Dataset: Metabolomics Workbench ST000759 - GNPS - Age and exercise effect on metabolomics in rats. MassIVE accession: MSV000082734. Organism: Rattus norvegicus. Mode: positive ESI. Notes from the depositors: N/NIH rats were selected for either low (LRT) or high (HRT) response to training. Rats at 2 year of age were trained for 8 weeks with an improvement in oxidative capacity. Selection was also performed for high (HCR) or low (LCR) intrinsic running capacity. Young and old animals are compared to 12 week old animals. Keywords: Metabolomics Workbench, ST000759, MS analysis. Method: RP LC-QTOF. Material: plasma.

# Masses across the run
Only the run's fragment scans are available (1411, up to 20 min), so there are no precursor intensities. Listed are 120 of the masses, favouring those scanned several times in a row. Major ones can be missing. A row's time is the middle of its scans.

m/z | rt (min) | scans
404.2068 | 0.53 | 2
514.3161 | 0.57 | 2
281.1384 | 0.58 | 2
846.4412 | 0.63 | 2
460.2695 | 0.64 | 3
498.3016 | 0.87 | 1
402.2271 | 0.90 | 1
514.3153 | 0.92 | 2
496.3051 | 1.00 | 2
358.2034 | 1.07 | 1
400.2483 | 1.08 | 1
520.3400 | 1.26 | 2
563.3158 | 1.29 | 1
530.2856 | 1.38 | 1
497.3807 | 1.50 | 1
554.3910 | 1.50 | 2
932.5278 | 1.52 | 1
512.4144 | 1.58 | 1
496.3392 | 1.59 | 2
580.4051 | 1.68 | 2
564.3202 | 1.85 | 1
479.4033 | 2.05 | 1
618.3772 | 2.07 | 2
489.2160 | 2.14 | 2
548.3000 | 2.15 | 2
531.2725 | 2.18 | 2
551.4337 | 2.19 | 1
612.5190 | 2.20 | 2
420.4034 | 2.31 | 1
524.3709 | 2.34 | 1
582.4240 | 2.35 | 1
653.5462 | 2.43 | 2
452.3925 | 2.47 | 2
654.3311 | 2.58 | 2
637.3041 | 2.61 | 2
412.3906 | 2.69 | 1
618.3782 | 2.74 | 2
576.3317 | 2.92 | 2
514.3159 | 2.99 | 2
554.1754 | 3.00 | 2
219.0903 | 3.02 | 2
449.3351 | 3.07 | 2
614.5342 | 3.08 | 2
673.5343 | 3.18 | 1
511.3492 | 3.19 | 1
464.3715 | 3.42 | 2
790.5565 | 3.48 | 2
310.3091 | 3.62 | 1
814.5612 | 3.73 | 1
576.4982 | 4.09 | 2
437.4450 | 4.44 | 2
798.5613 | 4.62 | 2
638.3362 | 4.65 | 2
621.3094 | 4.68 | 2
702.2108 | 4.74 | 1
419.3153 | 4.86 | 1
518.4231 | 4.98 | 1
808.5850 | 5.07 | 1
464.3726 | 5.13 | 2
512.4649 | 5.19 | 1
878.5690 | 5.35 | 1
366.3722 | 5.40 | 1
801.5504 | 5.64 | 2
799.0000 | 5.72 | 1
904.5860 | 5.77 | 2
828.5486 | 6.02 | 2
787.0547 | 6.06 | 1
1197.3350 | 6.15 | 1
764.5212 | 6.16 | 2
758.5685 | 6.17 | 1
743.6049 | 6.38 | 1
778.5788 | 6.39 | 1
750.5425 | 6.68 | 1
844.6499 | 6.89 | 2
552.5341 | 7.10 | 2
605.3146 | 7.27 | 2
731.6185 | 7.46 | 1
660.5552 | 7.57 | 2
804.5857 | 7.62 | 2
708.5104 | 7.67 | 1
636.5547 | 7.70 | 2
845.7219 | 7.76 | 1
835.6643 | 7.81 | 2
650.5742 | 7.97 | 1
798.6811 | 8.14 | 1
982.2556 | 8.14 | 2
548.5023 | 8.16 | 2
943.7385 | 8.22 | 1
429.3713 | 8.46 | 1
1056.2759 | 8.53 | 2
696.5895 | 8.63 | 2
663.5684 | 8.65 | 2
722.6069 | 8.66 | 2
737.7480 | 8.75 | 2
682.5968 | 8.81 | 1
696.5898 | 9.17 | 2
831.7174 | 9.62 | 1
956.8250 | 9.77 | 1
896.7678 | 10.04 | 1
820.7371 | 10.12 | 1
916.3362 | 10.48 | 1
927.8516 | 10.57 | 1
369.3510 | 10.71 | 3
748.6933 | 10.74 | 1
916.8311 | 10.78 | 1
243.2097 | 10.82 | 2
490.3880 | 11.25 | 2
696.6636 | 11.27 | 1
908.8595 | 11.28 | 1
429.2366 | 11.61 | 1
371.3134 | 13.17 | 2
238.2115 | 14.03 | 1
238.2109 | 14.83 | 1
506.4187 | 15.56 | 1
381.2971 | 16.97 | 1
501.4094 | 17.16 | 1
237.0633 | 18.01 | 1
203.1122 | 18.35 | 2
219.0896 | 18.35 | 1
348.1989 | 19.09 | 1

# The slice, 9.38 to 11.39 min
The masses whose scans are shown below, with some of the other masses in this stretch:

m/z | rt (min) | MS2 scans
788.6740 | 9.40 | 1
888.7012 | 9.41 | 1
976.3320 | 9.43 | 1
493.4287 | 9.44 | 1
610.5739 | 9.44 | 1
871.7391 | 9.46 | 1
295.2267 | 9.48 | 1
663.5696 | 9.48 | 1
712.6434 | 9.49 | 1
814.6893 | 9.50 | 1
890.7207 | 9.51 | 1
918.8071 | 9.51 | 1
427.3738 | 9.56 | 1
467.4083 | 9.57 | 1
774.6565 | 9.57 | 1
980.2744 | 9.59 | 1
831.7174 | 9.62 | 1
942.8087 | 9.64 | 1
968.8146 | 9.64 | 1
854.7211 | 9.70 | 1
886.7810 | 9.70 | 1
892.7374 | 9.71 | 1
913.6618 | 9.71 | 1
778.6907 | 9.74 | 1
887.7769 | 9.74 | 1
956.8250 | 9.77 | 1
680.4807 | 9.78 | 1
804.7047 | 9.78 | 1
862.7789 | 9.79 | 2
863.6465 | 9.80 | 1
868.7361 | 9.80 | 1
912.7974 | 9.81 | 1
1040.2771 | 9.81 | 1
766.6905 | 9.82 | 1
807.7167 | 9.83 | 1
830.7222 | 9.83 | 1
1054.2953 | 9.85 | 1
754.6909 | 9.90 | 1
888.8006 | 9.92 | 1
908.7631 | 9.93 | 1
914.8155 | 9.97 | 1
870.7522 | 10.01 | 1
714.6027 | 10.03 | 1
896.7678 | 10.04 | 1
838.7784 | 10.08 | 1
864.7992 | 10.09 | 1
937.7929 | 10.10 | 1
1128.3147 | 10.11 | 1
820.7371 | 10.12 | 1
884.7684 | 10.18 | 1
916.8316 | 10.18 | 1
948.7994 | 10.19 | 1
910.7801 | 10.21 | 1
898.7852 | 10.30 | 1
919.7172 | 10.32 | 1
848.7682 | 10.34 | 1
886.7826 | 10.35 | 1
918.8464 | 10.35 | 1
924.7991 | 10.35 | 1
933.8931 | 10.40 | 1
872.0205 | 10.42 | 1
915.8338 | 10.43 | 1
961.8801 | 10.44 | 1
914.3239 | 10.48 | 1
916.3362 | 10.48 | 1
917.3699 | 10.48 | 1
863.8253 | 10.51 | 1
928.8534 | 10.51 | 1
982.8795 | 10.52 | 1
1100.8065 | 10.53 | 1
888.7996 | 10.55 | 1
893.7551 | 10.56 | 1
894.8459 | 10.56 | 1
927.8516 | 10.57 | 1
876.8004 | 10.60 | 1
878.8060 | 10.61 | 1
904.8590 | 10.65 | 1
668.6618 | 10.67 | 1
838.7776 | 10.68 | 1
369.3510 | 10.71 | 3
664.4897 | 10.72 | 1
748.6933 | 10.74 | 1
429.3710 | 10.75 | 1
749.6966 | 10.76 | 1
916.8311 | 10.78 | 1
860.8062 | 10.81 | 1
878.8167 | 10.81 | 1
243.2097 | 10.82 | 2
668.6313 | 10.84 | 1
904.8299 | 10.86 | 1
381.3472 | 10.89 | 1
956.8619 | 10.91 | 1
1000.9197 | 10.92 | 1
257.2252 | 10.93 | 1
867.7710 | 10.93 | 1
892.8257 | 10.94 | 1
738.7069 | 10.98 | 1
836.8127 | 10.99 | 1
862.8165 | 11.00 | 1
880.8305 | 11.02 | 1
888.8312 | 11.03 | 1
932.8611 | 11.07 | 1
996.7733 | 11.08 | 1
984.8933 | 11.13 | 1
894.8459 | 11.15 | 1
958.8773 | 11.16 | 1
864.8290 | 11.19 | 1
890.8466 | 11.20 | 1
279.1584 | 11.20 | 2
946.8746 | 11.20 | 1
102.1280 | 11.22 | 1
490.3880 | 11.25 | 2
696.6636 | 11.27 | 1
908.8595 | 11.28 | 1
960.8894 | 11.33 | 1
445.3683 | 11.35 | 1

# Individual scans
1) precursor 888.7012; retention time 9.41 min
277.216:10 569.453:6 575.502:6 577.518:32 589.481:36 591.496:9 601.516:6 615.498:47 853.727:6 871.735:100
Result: Composition C57H94NO6+; not identified further. Likely class: Glycerolipids.
Peaks: 277.216 = C18H29O2+ | 575.502 = C37H67O4+ | 577.518 = C37H69O4+ | 589.481 = C37H65O5+ | 591.496 = C37H67O5+ | 601.516 = C39H69O4+ | 615.498 = C39H67O5+

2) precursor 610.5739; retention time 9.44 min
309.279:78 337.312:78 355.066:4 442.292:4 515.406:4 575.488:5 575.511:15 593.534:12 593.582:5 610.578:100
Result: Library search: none. Candidate ion formulas, none certain: C38H76NO4+, score 0.64. Assuming C38H76NO4+: peaks explained: 337.312 C22H41O2+, 309.279 C20H37O2+.

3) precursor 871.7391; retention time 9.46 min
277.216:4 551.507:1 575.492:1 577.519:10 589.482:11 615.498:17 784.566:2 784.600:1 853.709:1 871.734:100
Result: Best ion formula, uncertain: C55H99O7+.
Peaks: 277.216 = C18H29O2+ | 551.507 = C35H67O4+ | 575.492 = C33H67O7+ | 577.519 = C37H69O4+ | 589.482 = C37H65O5+ | 615.498 = C39H67O5+ | 871.734 = C55H99O7+ precursor

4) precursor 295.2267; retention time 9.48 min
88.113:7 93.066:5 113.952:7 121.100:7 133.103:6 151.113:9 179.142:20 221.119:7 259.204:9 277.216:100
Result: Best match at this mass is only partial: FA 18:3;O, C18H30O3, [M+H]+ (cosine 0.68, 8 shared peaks). Candidate ion formulas, none certain: C18H31O3+, score 0.97. If right, neutral C18H30O3, [M+H]+. Assuming C18H31O3+: fragments: 277.216 C18H29O2+, 179.142 C12H19O+, 151.113 C10H15O+, 121.100 C9H13+. Mass differences fit H2O to 277.216.

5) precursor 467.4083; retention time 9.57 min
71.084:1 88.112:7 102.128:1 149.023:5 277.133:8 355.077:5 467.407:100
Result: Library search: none. Formula: undetermined. Small ions: 102.128 C6H16N+, 88.112 C5H14N+.

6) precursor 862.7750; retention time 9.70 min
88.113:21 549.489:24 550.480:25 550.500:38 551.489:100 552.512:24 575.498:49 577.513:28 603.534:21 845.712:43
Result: Best ion formula, uncertain: C54H102NO6+. What was isolated is the M+2 isotope of that ion.

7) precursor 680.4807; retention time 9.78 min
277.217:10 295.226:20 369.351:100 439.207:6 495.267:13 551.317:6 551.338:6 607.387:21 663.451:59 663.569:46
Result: Tentatively Tris(2,4-di-tert-butylphenyl)phosphate, CC(C)(C)c1ccc(OP(=O)(Oc2ccc(C(C)(C)C)cc2C(C)(C)C)Oc2ccc(C(C)(C)C)cc2C(C)(C)C)c(C(C)(C)C)c1 (C42H63O4P, [M+NH4]+).
Peaks: 369.351 = C27H45+ | 439.207 = C26H32O4P+ | 495.267 = C30H40O4P+ | 663.451 = C42H64O4P+ (loss of NH3)
Candidates for C42H63O4P [M+NH4]+, with the chance of each: Tris(2,4-di-tert-butylphenyl)phosphate, CC(C)(C)c1ccc(OP(=O)(Oc2ccc(C(C)(C)C)cc2C(C)(C)C)Oc2ccc(C(C)(C)C)cc2C(C)(C)C)c(C(C)(C)C)c1, p=61% | tris(3,5-ditert-butylphenyl) phosphate, CC(C)(C)c1cc(OP(=O)(Oc2cc(C(C)(C)C)cc(C(C)(C)C)c2)Oc2cc(C(C)(C)C)cc(C(C)(C)C)c2)cc(C(C)(C)C)c1, p=4% | something else, p=35%

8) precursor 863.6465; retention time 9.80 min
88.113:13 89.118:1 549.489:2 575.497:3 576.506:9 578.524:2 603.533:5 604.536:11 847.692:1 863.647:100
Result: Best ion formula, uncertain: C53H92KO6+. This ion alone may not settle the call.
Peaks: 549.489 = C35H65O4+ | 575.497 = C39H68K+ | 576.506 = C39H69K+• | 603.533 = C39H71O4+ | 604.536 = C41H73K+• | 863.647 = C53H92KO6+ precursor

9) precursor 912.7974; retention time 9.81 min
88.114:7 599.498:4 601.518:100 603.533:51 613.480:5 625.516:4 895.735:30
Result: triacylglycerol; TG 55:5; C58H102O6; [M+NH4]+.
Peaks: 601.518 = C39H69O4+ | 603.533 = C39H71O4+ | 613.480 = C39H65O5+ | 625.516 = C41H69O4+

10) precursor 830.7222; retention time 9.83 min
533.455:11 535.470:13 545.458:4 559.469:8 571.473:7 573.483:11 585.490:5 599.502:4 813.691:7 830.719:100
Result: Composition C52H96NO6+; not identified further. Likely class: Glycerolipids.
Peaks: 533.455 = C34H61O4+ | 535.470 = C34H63O4+ | 545.458 = C35H61O4+ | 571.473 = C37H63O4+ | 585.490 = C38H65O4+ | 599.502 = C39H67O4+ | 830.719 = C52H96NO6+ precursor

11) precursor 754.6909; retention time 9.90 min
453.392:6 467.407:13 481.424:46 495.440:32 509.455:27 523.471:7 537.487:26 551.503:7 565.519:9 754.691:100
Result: Level 3: TG 43:0 | C46H88O6 | [M+NH4]+.
Peaks: 453.392 = C28H53O4+ | 467.407 = C29H55O4+ | 481.424 = C30H57O4+ | 495.440 = C31H59O4+ | 509.455 = C32H61O4+ | 523.471 = C33H63O4+ | 537.487 = C34H65O4+ | 551.503 = C35H67O4+ | 565.519 = C36H69O4+ | 754.691 = C46H92NO6+ precursor

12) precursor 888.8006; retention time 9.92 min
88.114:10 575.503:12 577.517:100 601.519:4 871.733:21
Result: Ion C56H106NO6+, likely [M+NH4]+ of C56H102O6; structure open.
Peaks: 575.503 = C37H67O4+ | 577.517 = C37H69O4+ | 601.519 = C39H69O4+

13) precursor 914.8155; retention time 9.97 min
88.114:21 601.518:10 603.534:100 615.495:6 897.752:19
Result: Ion C58H108NO6+, likely [M+NH4]+ of C58H104O6; structure open. Likely class: Glycerolipids.
Peaks: 601.518 = C39H69O4+ | 603.534 = C39H71O4+ | 615.495 = C39H67O5+

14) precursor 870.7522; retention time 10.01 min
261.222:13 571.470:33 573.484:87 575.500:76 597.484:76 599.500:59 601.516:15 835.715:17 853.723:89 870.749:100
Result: Composition C55H100NO6+; not identified further.

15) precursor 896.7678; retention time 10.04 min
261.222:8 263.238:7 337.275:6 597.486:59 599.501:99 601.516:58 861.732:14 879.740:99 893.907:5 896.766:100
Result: Level 3: TG 54:6 | C57H98O6 | [M+NH4]+.
Peaks: 261.222 = C18H29O+ | 263.238 = C18H31O+ | 337.275 = C21H37O3+ | 597.486 = C39H65O4+ | 599.501 = C39H67O4+ | 861.732 = C57H97O5+ (loss of H2O + NH3) | 879.740 = C57H99O6+ (loss of NH3) | 896.766 = C57H102NO6+ precursor

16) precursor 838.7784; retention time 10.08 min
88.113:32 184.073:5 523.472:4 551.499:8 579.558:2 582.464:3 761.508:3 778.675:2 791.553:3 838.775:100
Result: Composition C52H104NO6+; not identified further. Likely class: Glycerolipids.
Peaks: 523.472 = C33H63O4+

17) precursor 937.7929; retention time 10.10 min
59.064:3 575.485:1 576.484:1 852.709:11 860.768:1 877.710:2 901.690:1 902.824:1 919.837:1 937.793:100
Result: Composition C59H105N2O6+; not identified further. This ion alone may not settle the call.
Peaks: 575.485 = C40H63O2+ | 852.709 = C54H94NO6+ (loss of C5H11N) | 860.768 = C54H102NO6+ (loss of C5H3N) | 937.793 = C59H105N2O6+ precursor

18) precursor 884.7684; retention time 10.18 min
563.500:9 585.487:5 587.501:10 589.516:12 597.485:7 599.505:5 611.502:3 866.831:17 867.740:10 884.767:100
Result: triacylglycerol; TG 53:5; C56H98O6; [M+NH4]+.
Peaks: 585.487 = C38H65O4+ | 587.501 = C38H67O4+ | 589.516 = C38H69O4+ | 597.485 = C39H65O4+ | 599.505 = C39H67O4+ | 611.502 = C40H67O4+ | 867.740 = C56H99O6+ (loss of NH3) | 884.767 = C56H102NO6+ precursor

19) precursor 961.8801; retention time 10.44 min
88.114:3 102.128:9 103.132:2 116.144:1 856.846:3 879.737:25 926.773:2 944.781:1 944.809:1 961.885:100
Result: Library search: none. Formula: undetermined. Small ions: 116.144 C7H18N+, 102.128 C6H16N+.

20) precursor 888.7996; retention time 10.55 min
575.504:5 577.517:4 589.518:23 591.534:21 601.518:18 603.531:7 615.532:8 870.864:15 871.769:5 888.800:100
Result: Composition C56H106NO6+; not identified further. Likely class: Glycerolipids.
Peaks: 575.504 = C37H67O4+ | 577.517 = C37H69O4+ | 589.518 = C38H69O4+ | 591.534 = C38H71O4+ | 601.518 = C39H69O4+ | 615.532 = C40H71O4+ | 888.800 = C56H106NO6+ precursor

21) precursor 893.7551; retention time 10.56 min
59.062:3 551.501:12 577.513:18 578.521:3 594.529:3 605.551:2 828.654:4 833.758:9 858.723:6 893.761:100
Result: Composition C56H102NaO6+; not identified further. This ion alone may not settle the call.

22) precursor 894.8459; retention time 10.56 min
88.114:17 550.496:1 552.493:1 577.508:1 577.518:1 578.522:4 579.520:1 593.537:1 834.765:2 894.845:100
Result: Composition C56H112NO6+; not identified further. This scan alone may not settle the call.

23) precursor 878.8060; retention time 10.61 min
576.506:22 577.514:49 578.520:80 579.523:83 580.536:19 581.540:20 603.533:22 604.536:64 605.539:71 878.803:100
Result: Best ion formula, uncertain: C55H106NO6+. What was isolated is the M+2 isotope of that ion.

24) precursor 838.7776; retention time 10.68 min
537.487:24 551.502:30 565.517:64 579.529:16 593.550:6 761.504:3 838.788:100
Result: Best ion formula, uncertain: C52H104NO6+.
Peaks: 537.487 = C34H65O4+ | 551.502 = C35H67O4+ | 565.517 = C36H69O4+ | 593.550 = C38H73O4+ | 838.788 = C52H104NO6+ precursor

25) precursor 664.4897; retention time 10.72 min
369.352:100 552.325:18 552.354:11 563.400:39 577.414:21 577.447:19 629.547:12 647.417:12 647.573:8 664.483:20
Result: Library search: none. Candidate ion formulas, none certain: C35H71NO8P+, score 0.30.

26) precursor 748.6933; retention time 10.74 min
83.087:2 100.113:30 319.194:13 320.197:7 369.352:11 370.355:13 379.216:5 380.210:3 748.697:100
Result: Best ion formula, uncertain: C51H90NO2+.
Peaks: 83.087 = C6H11+ | 369.352 = C27H45+ | 748.697 = C51H90NO2+ precursor

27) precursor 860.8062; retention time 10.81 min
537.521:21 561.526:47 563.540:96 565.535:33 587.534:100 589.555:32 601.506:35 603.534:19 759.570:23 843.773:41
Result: Composition C55H106NO5+; not identified further.

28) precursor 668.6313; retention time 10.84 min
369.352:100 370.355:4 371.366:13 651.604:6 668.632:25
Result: [M+NH4]+ of CE 18:1, C45H78O2 (rule-based lipid annotation).
Peaks: 369.352 = C27H45+ | 371.366 = C27H47+ | 651.604 = C45H79O2+ (loss of NH3) | 668.632 = C45H82NO2+ precursor

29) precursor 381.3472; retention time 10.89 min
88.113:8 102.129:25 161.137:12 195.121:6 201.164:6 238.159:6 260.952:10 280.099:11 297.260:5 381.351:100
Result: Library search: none. Formula: undetermined. Small ions: 102.129 C6H16N+, 88.113 C5H14N+.

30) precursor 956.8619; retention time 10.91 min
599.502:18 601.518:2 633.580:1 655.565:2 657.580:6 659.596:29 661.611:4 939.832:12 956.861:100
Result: Composition C61H114NO6+; not identified further. Likely class: Glycerolipids.
Peaks: 599.502 = C39H67O4+ | 601.518 = C39H69O4+ | 633.580 = C41H77O4+ | 655.565 = C43H75O4+ | 657.580 = C43H77O4+ | 659.596 = C43H79O4+ | 661.611 = C43H81O4+ | 956.861 = C61H114NO6+ precursor

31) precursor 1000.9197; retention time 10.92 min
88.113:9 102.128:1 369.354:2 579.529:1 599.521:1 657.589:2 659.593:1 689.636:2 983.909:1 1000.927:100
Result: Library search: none. Formula: undetermined. Small ions: 102.128 C6H16N+, 88.113 C5H14N+.

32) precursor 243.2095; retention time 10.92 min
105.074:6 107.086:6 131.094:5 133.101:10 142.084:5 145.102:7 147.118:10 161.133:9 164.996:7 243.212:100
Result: Best ion formula, uncertain: C18H27+.

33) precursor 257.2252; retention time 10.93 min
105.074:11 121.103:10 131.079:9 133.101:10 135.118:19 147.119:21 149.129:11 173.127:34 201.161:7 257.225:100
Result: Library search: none. Formula: undetermined. Small ions: 135.118 C10H15+, 133.101 C10H13+.

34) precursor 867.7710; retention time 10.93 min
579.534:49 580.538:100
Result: Best ion formula, uncertain: C55H104NaO5+. This ion alone may not settle the call.

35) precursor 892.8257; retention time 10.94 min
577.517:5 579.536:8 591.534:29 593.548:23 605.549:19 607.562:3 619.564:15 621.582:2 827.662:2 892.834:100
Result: Ion C56H110NO6+, likely [M+NH4]+ of C56H106O6; structure open. Likely class: Glycerolipids.
Peaks: 577.517 = C37H69O4+ | 579.536 = C37H71O4+ | 591.534 = C38H71O4+ | 593.548 = C38H73O4+ | 605.549 = C39H73O4+ | 619.564 = C40H75O4+ | 621.582 = C40H77O4+ | 892.834 = C56H110NO6+ precursor

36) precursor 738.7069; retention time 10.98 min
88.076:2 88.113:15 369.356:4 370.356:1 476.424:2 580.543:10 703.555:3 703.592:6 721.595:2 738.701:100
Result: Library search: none. Formula: undetermined. Small ions: 88.113 C5H14N+, 88.076 C4H10NO+.

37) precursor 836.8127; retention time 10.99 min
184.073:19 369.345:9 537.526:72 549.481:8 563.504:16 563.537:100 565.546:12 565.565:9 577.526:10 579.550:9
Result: Best ion formula, uncertain: C53H106NO5+.
Peaks: 537.526 = C35H69O3+ | 563.537 = C37H71O3+

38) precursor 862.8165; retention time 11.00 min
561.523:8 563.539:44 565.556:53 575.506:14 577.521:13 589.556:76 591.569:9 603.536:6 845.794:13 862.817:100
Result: Tentative: TG O-52:2 (C55H104O5, [M+NH4]+). Belongs to ether triacylglycerol.
Peaks: 561.523 = C37H69O3+ | 563.539 = C37H71O3+ | 565.556 = C37H73O3+ | 589.556 = C39H73O3+ | 591.569 = C39H75O3+ | 862.817 = C55H108NO5+ precursor

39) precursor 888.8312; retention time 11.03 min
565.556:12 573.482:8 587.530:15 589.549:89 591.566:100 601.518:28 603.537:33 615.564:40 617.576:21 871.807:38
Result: Composition C57H110NO5+; not identified further.

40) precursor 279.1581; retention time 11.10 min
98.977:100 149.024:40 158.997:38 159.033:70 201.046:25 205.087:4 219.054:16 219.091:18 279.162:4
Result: Probably not a sample metabolite as such: calcium adduct ion, CaC10H27N2O4+.

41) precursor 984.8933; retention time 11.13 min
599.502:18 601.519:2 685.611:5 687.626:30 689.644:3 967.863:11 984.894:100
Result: Composition C63H118NO6+; not identified further. Likely class: Glycerolipids.
Peaks: 599.502 = C39H67O4+ | 601.519 = C39H69O4+ | 685.611 = C45H81O4+ | 687.626 = C45H83O4+ | 689.644 = C45H85O4+ | 984.894 = C63H118NO6+ precursor

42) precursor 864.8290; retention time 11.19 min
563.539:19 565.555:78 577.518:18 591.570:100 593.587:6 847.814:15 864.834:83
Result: Best ion formula, uncertain: C55H110NO5+.
Peaks: 563.539 = C37H71O3+ | 565.555 = C37H73O3+ | 591.570 = C39H75O3+ | 593.587 = C39H77O3+ | 847.814 = C55H107O5+ (loss of NH3) | 864.834 = C55H110NO5+ precursor

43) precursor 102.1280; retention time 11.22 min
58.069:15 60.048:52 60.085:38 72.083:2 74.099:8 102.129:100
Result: Best ion formula, uncertain: C6H16N+. Some main peaks are unassigned, so the spectrum may be mixed.

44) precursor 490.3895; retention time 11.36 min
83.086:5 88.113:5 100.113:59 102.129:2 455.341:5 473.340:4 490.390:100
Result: Ion C30H52NO4+, likely [M+H]+ of C30H51NO4; structure open.
Peaks: 83.086 = C6H11+ | 88.113 = C5H14N+ | 100.113 = C6H14N+ | 102.129 = C6H16N+ | 490.390 = C30H52NO4+ precursor

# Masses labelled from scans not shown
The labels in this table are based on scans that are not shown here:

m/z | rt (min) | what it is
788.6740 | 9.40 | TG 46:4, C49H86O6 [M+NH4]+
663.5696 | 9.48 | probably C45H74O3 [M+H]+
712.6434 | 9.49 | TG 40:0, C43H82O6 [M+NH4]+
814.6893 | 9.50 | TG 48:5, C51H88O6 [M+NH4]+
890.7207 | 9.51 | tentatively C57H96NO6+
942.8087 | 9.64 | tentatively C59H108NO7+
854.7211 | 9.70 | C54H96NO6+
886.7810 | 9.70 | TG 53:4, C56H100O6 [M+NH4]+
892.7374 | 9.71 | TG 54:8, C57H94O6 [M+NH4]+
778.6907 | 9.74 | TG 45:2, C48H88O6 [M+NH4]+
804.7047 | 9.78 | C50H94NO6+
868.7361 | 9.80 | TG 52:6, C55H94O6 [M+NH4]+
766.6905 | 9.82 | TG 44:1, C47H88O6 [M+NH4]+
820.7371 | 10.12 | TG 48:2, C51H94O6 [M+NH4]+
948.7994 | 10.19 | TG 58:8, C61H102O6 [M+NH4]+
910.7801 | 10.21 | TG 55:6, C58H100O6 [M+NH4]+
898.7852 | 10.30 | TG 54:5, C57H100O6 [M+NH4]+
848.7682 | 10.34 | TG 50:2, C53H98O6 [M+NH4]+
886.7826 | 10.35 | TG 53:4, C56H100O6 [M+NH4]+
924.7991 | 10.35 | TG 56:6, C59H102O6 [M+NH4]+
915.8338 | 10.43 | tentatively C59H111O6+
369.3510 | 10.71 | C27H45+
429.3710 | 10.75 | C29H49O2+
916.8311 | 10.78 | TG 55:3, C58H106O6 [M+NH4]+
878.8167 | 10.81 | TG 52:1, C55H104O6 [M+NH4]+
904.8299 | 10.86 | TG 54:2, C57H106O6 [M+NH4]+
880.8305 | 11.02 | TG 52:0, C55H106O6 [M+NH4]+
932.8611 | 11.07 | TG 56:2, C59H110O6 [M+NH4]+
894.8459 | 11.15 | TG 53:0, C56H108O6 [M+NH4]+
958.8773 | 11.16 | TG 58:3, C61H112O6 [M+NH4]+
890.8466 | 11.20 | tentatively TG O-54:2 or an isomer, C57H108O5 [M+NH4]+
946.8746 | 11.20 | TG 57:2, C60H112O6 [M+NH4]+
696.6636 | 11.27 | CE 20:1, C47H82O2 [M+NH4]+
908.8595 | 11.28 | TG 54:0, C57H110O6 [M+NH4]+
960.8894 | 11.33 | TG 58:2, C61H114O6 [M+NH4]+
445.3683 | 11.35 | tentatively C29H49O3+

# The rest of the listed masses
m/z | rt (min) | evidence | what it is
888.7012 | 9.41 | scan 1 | C57H94NO6+
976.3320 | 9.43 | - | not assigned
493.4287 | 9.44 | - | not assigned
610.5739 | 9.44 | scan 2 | not assigned
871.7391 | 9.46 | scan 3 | tentatively C55H99O7+
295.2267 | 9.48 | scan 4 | not assigned
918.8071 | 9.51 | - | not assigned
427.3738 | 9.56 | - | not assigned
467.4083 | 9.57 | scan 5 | not assigned
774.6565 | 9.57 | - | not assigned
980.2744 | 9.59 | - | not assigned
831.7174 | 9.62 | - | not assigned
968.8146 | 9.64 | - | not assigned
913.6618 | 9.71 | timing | probably [M+K]+ of the molecule that gives 892.7374 (TG 54:8)
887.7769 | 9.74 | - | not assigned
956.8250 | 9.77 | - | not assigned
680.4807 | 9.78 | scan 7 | tentatively Tris(2,4-di-tert-butylphenyl)phosphate, C42H63O4P [M+NH4]+, usually a lab contaminant
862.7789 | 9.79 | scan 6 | perhaps an isotope peak of C54H102NO6+
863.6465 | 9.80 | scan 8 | tentatively C53H92KO6+
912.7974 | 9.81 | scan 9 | TG 55:5, C58H102O6 [M+NH4]+
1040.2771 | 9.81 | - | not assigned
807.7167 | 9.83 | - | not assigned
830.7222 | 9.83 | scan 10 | C52H96NO6+
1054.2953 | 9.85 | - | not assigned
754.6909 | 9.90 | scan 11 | TG 43:0, C46H88O6 [M+NH4]+
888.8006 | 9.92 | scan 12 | probably C56H102O6 [M+NH4]+
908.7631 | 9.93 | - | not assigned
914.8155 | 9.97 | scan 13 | probably C58H104O6 [M+NH4]+
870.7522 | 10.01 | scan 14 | probably C55H100NO6+
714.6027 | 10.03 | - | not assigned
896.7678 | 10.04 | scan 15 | TG 54:6, C57H98O6 [M+NH4]+
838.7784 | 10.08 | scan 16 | C52H104NO6+
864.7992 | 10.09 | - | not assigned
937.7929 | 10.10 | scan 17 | probably C59H105N2O6+
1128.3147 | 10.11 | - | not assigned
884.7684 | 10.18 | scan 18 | TG 53:5, C56H98O6 [M+NH4]+
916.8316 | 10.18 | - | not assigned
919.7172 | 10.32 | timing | probably [M+K]+ of the molecule that gives 898.7852 (TG 54:5)
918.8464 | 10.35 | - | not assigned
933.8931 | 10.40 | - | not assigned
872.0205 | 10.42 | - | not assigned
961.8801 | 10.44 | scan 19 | not assigned
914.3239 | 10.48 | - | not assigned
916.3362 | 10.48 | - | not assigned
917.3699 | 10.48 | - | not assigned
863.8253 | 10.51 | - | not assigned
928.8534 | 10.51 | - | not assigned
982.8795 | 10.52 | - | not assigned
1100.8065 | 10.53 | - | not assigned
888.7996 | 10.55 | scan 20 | C56H106NO6+
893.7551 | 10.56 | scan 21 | probably C56H102NaO6+
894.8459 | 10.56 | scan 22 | probably C56H112NO6+
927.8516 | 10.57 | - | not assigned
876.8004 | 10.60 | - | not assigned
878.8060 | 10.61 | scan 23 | perhaps an isotope peak of C55H106NO6+
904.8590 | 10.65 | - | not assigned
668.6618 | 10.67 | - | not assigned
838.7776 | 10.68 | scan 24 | tentatively C52H104NO6+
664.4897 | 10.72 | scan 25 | not assigned
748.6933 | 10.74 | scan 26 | tentatively C51H90NO2+
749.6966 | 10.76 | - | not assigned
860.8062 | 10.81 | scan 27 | probably C55H106NO5+
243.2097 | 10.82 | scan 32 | tentatively C18H27+
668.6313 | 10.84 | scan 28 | CE 18:1, C45H78O2 [M+NH4]+
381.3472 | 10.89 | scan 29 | not assigned
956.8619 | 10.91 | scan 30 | C61H114NO6+
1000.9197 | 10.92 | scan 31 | not assigned
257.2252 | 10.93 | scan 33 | not assigned
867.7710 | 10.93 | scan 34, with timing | probably [M+Na]+ of the molecule that gives 862.8165 (tentatively TG O-52:2 or an isomer)
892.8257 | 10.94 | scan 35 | probably C56H106O6 [M+NH4]+
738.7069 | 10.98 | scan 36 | not assigned
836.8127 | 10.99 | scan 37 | tentatively C53H106NO5+
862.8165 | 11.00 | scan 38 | tentatively TG O-52:2 or an isomer, C55H104O5 [M+NH4]+
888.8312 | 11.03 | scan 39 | probably C57H110NO5+
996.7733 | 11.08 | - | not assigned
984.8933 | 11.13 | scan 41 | C63H118NO6+
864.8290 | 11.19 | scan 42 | tentatively C55H110NO5+
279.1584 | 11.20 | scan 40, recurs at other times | probably a calcium adduct ion (perhaps background, or a peak's tail)
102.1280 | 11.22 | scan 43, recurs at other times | tentatively C6H16N+ (the spectrum may be mixed) (perhaps background, or a peak's tail)
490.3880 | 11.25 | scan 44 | probably C30H51NO4 [M+H]+

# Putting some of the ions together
- At 9.71 min, 2 masses probably come from one molecule, TG 54:8 (C57H94O6): 892.7374 [M+NH4]+ and 913.6618 [M+K]+.
- At 10.30 min, 2 masses probably come from one molecule, TG 54:5 (C57H100O6): 898.7852 [M+NH4]+ and 919.7172 [M+K]+.
- At 11.00 min, 2 masses probably come from one molecule, tentatively TG O-52:2 or an isomer (C55H104O5): 862.8165 [M+NH4]+ and 867.7710 [M+Na]+.